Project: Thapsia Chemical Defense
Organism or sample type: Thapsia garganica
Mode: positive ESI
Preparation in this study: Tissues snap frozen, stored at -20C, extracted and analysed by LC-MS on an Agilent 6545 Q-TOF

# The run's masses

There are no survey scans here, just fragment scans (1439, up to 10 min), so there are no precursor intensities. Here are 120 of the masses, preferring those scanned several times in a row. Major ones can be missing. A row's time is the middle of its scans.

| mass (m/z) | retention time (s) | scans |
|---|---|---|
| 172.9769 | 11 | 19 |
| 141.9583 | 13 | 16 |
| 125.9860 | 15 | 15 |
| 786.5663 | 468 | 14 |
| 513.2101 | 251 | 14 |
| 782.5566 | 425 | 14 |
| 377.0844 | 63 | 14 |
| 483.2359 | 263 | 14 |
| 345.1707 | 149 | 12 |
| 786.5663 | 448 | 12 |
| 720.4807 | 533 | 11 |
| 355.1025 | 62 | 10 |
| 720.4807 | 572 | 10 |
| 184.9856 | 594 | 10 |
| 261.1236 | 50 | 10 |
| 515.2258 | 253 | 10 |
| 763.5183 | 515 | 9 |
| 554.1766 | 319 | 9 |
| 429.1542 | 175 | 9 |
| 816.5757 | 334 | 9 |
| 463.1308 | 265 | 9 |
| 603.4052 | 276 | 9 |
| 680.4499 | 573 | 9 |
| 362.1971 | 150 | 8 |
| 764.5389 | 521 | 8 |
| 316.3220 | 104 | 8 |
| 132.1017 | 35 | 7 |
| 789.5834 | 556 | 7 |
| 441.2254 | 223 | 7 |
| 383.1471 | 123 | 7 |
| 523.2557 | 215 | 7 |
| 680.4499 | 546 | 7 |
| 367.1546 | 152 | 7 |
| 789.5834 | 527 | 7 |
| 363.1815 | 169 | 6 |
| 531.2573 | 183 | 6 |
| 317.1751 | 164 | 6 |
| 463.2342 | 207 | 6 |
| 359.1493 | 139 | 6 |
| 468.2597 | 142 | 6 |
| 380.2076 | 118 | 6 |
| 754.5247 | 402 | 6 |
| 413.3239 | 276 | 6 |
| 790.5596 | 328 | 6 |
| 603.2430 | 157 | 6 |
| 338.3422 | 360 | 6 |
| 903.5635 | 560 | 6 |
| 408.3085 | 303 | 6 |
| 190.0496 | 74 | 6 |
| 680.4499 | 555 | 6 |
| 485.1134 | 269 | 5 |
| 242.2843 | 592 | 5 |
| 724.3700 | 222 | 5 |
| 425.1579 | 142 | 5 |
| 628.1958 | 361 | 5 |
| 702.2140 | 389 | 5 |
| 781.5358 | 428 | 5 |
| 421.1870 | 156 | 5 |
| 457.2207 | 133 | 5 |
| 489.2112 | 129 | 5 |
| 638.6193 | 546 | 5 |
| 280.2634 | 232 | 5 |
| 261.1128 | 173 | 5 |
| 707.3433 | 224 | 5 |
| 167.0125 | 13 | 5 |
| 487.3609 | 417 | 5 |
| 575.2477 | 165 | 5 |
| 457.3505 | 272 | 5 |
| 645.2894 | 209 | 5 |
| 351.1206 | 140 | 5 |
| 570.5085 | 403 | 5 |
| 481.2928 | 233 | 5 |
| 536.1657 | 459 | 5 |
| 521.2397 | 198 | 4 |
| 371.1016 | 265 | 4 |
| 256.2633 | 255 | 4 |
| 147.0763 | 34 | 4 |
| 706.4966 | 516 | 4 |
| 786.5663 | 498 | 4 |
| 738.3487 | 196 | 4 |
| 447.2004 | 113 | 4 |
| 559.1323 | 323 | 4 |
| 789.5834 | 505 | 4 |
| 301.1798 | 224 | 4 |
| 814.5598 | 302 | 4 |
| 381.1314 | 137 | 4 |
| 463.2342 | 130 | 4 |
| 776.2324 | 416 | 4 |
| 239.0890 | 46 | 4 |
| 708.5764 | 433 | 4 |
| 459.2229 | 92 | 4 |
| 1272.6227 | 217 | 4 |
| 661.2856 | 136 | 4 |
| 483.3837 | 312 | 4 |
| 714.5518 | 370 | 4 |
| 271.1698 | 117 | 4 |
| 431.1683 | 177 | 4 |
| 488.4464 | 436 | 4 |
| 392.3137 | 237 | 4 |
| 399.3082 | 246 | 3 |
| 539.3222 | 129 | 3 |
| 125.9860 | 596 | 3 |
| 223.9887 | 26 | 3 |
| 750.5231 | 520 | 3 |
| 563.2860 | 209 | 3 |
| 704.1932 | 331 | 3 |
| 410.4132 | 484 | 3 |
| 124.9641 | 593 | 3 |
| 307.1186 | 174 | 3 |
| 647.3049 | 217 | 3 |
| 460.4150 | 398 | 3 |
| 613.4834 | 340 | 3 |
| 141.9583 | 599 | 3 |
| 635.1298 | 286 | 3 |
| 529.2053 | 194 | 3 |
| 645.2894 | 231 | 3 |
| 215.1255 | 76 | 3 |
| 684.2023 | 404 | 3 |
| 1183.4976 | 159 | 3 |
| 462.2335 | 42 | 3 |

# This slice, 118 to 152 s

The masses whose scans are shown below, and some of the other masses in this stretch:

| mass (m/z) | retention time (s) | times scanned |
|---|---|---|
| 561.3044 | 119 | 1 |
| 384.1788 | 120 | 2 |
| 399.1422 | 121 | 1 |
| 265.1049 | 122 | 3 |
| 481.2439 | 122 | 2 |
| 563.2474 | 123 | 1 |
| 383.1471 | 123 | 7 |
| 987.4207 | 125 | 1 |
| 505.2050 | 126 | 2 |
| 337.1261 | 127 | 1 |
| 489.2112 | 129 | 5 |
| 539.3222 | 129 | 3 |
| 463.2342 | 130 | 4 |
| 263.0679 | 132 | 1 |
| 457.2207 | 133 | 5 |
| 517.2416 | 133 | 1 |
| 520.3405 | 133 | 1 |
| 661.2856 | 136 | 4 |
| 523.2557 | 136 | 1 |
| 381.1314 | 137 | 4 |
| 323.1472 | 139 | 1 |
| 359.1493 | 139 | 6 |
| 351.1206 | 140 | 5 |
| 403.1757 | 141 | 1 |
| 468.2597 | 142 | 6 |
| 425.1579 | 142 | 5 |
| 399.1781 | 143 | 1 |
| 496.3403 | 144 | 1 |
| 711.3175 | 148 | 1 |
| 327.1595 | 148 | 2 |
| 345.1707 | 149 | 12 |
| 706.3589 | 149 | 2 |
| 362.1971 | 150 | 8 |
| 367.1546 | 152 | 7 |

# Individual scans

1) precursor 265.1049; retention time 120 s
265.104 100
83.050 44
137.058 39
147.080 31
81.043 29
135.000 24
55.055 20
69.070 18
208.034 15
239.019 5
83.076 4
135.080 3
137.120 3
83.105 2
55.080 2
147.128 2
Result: Best ion formula, uncertain: C12H18NaO5+. This scan alone may not settle the call.

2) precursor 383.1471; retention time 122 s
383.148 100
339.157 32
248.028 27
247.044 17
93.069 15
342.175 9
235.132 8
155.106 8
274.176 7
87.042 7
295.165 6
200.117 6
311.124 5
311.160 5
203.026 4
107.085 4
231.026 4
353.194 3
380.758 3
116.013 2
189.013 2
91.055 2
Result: Best ion formula, uncertain: C20H24NaO6+. Confidence 0.59.
Peak formulas, by exact mass:
- 383.148 C20H24NaO6+ precursor
- 339.157 C19H24NaO4+ (loss of CO2)
- 311.160 C18H24NaO3+ (loss of C2O3)
- 311.124 C17H20NaO4+ (loss of C3H4O2)
- 295.165 C18H24NaO2+ (loss of C2O4)
- 248.028 C10H9NaO6+•
- 235.132 C14H19O3+ (loss of C6H5NaO3)
- 231.026 C10H8NaO5+ (loss of C10H16O)
- 200.117 C12H17NaO+•
- 155.106 C9H15O2+
- 107.085 C8H11+
- 93.069 C7H9+
- 91.055 C7H7+

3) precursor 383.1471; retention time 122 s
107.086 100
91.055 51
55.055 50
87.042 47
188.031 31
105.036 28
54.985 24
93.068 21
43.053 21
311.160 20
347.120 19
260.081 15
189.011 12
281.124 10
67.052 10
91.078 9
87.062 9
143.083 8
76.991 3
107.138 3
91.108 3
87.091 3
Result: Best ion formula, uncertain: C20H24NaO6+. Confidence 0.70.
Peak formulas, by exact mass:
- 311.160 C18H24NaO3+ (loss of C2O3)
- 188.031 C7H8O6+•
- 107.086 C8H11+
- 91.055 C7H7+
- 55.055 C4H7+
Chance of each structure for C20H24O6 [M+Na]+:
- 0.33 Triptolide, CC(C)C12OC1C1OC13C1(C)CCC4=C(COC4=O)C1CC1OC13C2O
- 0.67 something else

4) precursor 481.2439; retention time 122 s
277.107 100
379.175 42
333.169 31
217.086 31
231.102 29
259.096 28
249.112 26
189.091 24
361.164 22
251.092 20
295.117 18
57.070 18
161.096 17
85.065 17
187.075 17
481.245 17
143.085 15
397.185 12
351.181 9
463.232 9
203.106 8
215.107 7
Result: Ion C25H37O9+, likely [M+H]+ of C25H36O9; structure open. This scan alone may not settle the call. Confidence 0.74.
Peak formulas, by exact mass:
- 481.245 C25H37O9+ precursor
- 463.232 C25H35O8+ (loss of H2O)
- 397.185 C20H29O8+ (loss of C5H8O)
- 379.175 C20H27O7+ (loss of C5H10O2)
- 361.164 C20H25O6+ (loss of C5H12O3)
- 351.181 C19H27O6+ (loss of C6H10O3)
- 333.169 C19H25O5+ (loss of C6H12O4)
- 295.117 C15H19O6+ (loss of C10H18O3)
- 277.107 C15H17O5+
- 259.096 C15H15O4+
- 251.092 C13H15O5+
- 249.112 C14H17O4+
- 231.102 C14H15O3+
- 217.086 C13H13O3+
- 215.107 C14H15O2+
- 203.106 C13H15O2+
- 189.091 C12H13O2+
- 187.075 C12H11O2+
- 161.096 C11H13O+
- 143.085 C11H11+
- 85.065 C5H9O+
- 57.070 C4H9+

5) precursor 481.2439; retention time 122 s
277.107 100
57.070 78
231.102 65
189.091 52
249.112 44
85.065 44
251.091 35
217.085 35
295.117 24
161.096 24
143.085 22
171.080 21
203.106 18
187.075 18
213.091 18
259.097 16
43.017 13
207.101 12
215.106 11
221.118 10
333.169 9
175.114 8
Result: Ion C25H37O9+, likely [M+H]+ of C25H36O9; structure open. This scan alone may not settle the call. Confidence 0.75.
Peak formulas, by exact mass:
- 333.169 C19H25O5+ (loss of C6H12O4)
- 295.117 C15H19O6+ (loss of C10H18O3)
- 277.107 C15H17O5+
- 259.097 C15H15O4+
- 251.091 C13H15O5+
- 249.112 C14H17O4+
- 231.102 C14H15O3+
- 221.118 C13H17O3+
- 217.085 C13H13O3+
- 215.106 C14H15O2+
- 213.091 C14H13O2+
- 207.101 C12H15O3+
- 203.106 C13H15O2+
- 189.091 C12H13O2+
- 187.075 C12H11O2+
- 171.080 C12H11O+
- 161.096 C11H13O+
- 143.085 C11H11+
- 85.065 C5H9O+
- 57.070 C4H9+
- 43.017 C2H3O+

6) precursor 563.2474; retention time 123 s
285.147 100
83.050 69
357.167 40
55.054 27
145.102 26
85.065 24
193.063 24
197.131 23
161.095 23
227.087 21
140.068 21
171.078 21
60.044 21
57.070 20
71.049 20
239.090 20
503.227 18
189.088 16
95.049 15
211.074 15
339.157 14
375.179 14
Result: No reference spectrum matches. Formula: undetermined. Precursor loses C2H4O2 to 503.227. By mass alone: 85.065 C5H9O+, 83.050 C5H7O+, 60.044 C2H6NO+, 57.070 C4H9+, 55.054 C4H7+.

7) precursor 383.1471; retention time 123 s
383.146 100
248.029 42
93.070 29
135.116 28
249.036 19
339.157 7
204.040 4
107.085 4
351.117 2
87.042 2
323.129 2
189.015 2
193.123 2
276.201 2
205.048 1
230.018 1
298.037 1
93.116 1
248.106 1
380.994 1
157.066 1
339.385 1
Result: Ion C20H24NaO6+, likely [M+Na]+ of C20H24O6; structure open. Confidence 0.81.
Peak formulas, by exact mass:
- 383.146 C20H24NaO6+ precursor
- 339.157 C19H24NaO4+ (loss of CO2)
- 249.036 C10H10NaO6+ (loss of C10H14)
- 248.029 C10H9NaO6+•
- 193.123 C12H17O2+ (loss of C8H7NaO4)
- 189.015 C8H6NaO4+ (loss of C12H18O2)
- 135.116 C10H15+
- 107.085 C8H11+
- 93.070 C7H9+

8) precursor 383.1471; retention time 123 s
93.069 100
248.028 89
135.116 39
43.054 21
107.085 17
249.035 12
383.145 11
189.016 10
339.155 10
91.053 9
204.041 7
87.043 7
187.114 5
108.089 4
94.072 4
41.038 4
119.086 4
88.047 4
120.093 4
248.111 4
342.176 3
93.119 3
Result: Ion C20H24NaO6+, likely [M+Na]+ of C20H24O6; structure open. Confidence 0.79.
Peak formulas, by exact mass:
- 383.145 C20H24NaO6+ precursor
- 339.155 C19H24NaO4+ (loss of CO2)
- 248.028 C10H9NaO6+•
- 189.016 C8H6NaO4+ (loss of C12H18O2)
- 135.116 C10H15+
- 107.085 C8H11+
- 93.069 C7H9+
- 43.054 C3H7+
- 41.038 C3H5+

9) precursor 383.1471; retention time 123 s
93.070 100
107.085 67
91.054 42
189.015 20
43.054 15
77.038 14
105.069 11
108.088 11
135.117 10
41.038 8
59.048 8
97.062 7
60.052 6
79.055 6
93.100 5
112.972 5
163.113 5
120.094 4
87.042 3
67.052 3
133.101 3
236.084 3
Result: Ion C20H24NaO6+, likely [M+Na]+ of C20H24O6; structure open. This scan alone may not settle the call. Confidence 0.75.
Peak formulas, by exact mass:
- 189.015 C8H6NaO4+ (loss of C12H18O2)
- 135.117 C10H15+
- 107.085 C8H11+
- 105.069 C8H9+
- 97.062 C4H10NaO+
- 93.070 C7H9+
- 91.054 C7H7+
- 79.055 C6H7+
- 77.038 C6H5+
- 43.054 C3H7+
- 41.038 C3H5+

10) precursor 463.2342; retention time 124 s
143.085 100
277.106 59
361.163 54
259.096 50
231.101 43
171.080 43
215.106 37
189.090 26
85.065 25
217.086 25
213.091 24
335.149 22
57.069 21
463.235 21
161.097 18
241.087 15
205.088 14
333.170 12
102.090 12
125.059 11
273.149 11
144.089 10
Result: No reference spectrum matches. Formula candidates: C26H31N4O4+, score 0.33. By mass alone: 143.085 C11H11+, 85.065 C5H9O+, 57.069 C4H9+.

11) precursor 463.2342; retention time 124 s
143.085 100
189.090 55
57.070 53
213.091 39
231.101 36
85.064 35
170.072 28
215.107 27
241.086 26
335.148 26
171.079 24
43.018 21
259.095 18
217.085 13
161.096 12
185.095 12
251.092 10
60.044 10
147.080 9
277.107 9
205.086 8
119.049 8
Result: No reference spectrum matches. Formula candidates: C26H31N4O4+, score 0.32; C25H35O8+, score 0.26. By mass alone: 143.085 C11H11+, 60.044 C2H6NO+, 57.070 C4H9+, 43.018 C2H3O+.

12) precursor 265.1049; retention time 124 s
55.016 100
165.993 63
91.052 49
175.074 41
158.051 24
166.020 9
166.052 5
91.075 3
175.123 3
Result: Best ion formula, uncertain: C12H18NaO5+. This scan alone may not settle the call.

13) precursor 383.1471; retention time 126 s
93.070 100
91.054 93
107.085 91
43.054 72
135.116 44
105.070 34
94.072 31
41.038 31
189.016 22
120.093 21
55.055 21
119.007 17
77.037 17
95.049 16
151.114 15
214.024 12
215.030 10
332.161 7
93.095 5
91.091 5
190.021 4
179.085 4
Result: Best ion formula, uncertain: C20H24NaO6+. This scan alone may not settle the call. Confidence 0.83.
Peak formulas, by exact mass:
- 215.030 C10H8NaO4+ (loss of C10H16O2)
- 214.024 C10H7NaO4+•
- 189.016 C8H6NaO4+ (loss of C12H18O2)
- 179.085 C14H11+
- 135.116 C10H15+
- 120.093 C9H12+•
- 107.085 C8H11+
- 105.070 C8H9+
- 95.049 C6H7O+
- 93.070 C7H9+
- 91.054 C7H7+
- 55.055 C4H7+
- 43.054 C3H7+
- 41.038 C3H5+

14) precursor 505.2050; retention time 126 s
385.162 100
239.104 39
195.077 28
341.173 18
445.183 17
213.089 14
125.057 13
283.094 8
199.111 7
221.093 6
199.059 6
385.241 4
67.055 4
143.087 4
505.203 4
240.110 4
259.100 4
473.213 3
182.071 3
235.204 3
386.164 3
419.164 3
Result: Best ion formula, uncertain: C24H34NaO10+. Confidence 0.61.
Peak formulas, by exact mass:
- 505.203 C24H34NaO10+ precursor
- 445.183 C22H30NaO8+ (loss of C2H4O2)
- 283.094 C15H16NaO4+
- 239.104 C14H16NaO2+
- 221.093 C14H14NaO+
- 213.089 C12H14NaO2+
- 199.111 C14H15O+
- 199.059 C9H11O5+
- 195.077 C12H12NaO+
- 125.057 C5H10NaO2+

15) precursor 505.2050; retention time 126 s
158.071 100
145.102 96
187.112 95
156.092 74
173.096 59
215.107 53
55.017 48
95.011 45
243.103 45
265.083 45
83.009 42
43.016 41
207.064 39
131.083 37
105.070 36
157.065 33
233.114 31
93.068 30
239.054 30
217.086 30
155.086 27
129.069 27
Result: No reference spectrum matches. Formula: undetermined. By mass alone: 129.069 C10H9+, 105.070 C8H9+, 55.017 C3H3O+.

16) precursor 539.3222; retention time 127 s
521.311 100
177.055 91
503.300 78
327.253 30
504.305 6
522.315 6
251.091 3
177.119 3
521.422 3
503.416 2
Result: Formula only (level 4): ion C29H47O9+; adduct uncertain.
Peak formulas, by exact mass:
- 521.311 C29H45O8+ (loss of H2O)
- 503.300 C29H43O7+ (loss of 2 H2O)
- 327.253 C19H35O4+
- 177.055 C10H9O3+

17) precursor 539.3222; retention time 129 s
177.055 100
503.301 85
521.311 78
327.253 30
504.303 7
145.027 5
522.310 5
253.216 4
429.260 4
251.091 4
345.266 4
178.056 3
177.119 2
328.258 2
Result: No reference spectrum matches. Formula candidates: C30H43N4O5+, score 0.31. Precursor loses H2O to 521.311, 2 H2O to 503.301.

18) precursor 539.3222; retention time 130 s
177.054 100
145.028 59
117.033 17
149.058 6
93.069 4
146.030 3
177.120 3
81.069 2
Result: Best ion formula, uncertain: C29H47O9+. Confidence 0.51.
Peak formulas, by exact mass:
- 177.054 C10H9O3+
- 149.058 C9H9O2+
- 145.028 C9H5O2+
- 117.033 C8H5O+

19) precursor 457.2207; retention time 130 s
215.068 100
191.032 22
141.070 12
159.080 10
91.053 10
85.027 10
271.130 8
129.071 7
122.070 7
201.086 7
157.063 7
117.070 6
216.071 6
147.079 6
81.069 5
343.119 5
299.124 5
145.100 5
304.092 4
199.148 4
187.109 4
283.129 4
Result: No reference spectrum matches. Formula: undetermined. By mass alone: 141.070 C11H9+, 117.070 C9H9+, 91.053 C7H7+, 85.027 C4H5O2+, 81.069 C6H9+.

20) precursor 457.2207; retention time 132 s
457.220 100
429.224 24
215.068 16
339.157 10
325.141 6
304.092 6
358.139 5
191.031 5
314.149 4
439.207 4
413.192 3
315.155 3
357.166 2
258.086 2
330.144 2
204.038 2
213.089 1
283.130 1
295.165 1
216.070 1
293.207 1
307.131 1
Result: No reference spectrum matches. Formula candidates: C19H38O10P+, score 0.65; C24H34NaO7+, score 0.25. If right, neutral C19H37O10P, [M+H]+. Under C19H38O10P+: assigned ions: 439.207 C19H36O9P+, 429.224 C18H38O9P+, 413.192 C17H34O9P+, 357.166 C14H30O8P+, 339.157 C14H28O7P+, 325.141 C13H26O7P+, 315.155 C12H28O7P+, 295.165 C13H28O5P+, 283.130 C11H24O6P+, 215.068 C6H16O6P+, 213.089 C7H18O5P+, 191.031 C3H12O7P+. Precursor loses CO to 429.224.

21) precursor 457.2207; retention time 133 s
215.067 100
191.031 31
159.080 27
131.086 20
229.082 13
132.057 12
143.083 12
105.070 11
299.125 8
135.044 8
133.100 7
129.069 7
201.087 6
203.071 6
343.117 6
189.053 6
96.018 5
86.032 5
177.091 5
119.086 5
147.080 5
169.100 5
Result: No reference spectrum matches. Formula: undetermined. By mass alone: 133.100 C10H13+, 131.086 C10H11+, 129.069 C10H9+, 119.086 C9H11+, 105.070 C8H9+.

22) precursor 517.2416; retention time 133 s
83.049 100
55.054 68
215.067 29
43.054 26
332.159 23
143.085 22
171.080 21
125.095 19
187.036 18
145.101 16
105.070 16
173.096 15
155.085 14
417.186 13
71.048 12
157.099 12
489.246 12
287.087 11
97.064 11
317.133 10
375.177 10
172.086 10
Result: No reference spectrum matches. Formula: undetermined. Precursor loses CO to 489.246. By mass alone: 155.085 C12H11+, 145.101 C11H13+, 143.085 C11H11+, 105.070 C8H9+, 55.054 C4H7+, 43.054 C3H7+.

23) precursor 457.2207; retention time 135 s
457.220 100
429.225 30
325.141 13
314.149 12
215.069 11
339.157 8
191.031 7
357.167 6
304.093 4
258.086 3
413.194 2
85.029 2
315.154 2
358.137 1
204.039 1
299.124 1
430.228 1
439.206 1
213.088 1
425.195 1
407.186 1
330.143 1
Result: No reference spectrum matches. Formula candidates: C19H38O10P+, score 0.31. Precursor loses CO to 429.225. By mass alone: 85.029 C4H5O2+.

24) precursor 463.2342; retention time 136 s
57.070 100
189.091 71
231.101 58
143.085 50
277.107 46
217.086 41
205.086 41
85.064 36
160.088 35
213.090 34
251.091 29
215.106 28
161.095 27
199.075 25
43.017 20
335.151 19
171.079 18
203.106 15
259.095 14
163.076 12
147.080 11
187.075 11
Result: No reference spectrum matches. Formula candidates: C26H31N4O4+, score 0.32; C25H35O8+, score 0.23. By mass alone: 143.085 C11H11+, 57.070 C4H9+, 43.017 C2H3O+.

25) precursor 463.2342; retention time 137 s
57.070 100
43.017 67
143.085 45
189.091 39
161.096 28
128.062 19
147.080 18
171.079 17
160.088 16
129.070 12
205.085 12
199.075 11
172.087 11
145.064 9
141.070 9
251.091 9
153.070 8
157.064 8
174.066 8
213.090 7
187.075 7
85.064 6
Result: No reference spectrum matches. Formula candidates: C26H31N4O4+, score 0.33; C25H35O8+, score 0.32. By mass alone: 143.085 C11H11+, 141.070 C11H9+, 129.070 C10H9+, 57.070 C4H9+, 43.017 C2H3O+.

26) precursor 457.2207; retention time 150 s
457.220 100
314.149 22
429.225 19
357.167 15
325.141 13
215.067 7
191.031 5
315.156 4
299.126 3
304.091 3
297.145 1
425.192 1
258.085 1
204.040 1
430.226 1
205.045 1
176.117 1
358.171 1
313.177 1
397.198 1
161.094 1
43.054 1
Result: Best ion formula, uncertain: C26H33O7+. May be an in-source fragment. Confidence 0.51.
Peak formulas, by exact mass:
- 457.220 C26H33O7+ precursor
- 429.225 C25H33O6+ (loss of CO)
- 357.167 C21H25O5+ (loss of C5H8O2)
- 325.141 C20H21O4+ (loss of C6H12O3)
- 314.149 C19H22O4+•
- 299.126 C18H19O4+ (loss of C8H14O3)

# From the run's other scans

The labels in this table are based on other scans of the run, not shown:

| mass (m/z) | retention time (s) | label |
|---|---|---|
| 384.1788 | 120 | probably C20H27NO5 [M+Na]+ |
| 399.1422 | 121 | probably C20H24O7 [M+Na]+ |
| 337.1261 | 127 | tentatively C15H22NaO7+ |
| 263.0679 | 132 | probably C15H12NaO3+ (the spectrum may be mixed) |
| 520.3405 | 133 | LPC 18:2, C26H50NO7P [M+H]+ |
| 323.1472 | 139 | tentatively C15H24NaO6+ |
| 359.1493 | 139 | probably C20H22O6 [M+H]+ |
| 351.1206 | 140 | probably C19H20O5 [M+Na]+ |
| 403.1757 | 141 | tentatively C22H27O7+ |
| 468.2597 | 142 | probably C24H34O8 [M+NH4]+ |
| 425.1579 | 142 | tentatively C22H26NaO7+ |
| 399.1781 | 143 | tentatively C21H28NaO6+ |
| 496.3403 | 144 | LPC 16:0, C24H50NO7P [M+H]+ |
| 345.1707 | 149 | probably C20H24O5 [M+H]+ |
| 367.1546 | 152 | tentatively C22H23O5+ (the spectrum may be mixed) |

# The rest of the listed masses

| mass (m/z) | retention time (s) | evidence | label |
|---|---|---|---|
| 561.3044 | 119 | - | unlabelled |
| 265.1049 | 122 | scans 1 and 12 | tentatively C12H18NaO5+ |
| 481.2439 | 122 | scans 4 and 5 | probably C25H36O9 [M+H]+ |
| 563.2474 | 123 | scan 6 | unlabelled |
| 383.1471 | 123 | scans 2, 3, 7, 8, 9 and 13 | probably C20H24O6 [M+Na]+ |
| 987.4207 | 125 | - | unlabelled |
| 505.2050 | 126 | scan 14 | tentatively C24H34NaO10+ |
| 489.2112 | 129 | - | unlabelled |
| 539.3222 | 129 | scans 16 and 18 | C29H47O9+ |
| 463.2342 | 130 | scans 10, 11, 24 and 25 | unlabelled |
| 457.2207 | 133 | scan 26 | tentatively C26H33O7+ |
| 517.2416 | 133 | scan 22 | unlabelled |
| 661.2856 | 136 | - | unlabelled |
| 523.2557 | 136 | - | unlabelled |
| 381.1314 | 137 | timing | probably [M+Na]+ of the molecule that gives 359.1493 (C20H22O6) |
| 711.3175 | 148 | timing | probably [2M+Na]+ of the molecule that gives 345.1707 (C20H24O5) |
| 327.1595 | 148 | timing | probably [M+H-H2O]+ of the molecule that gives 345.1707 (C20H24O5) |
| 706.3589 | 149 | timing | probably [2M+NH4]+ of the molecule that gives 345.1707 (C20H24O5) |
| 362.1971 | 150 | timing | probably [M+NH4]+ of the molecule that gives 345.1707 (C20H24O5) |

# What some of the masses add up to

- At 139 s, 2 masses probably come from one molecule, C20H22O6: 359.1493 [M+H]+ and 381.1314 [M+Na]+.
- At 149 s, 5 masses probably come from one molecule, C20H24O5: 345.1707 [M+H]+, 362.1971 [M+NH4]+, 327.1595 [M+H-H2O]+, 711.3175 [2M+Na]+ and 706.3589 [2M+NH4]+.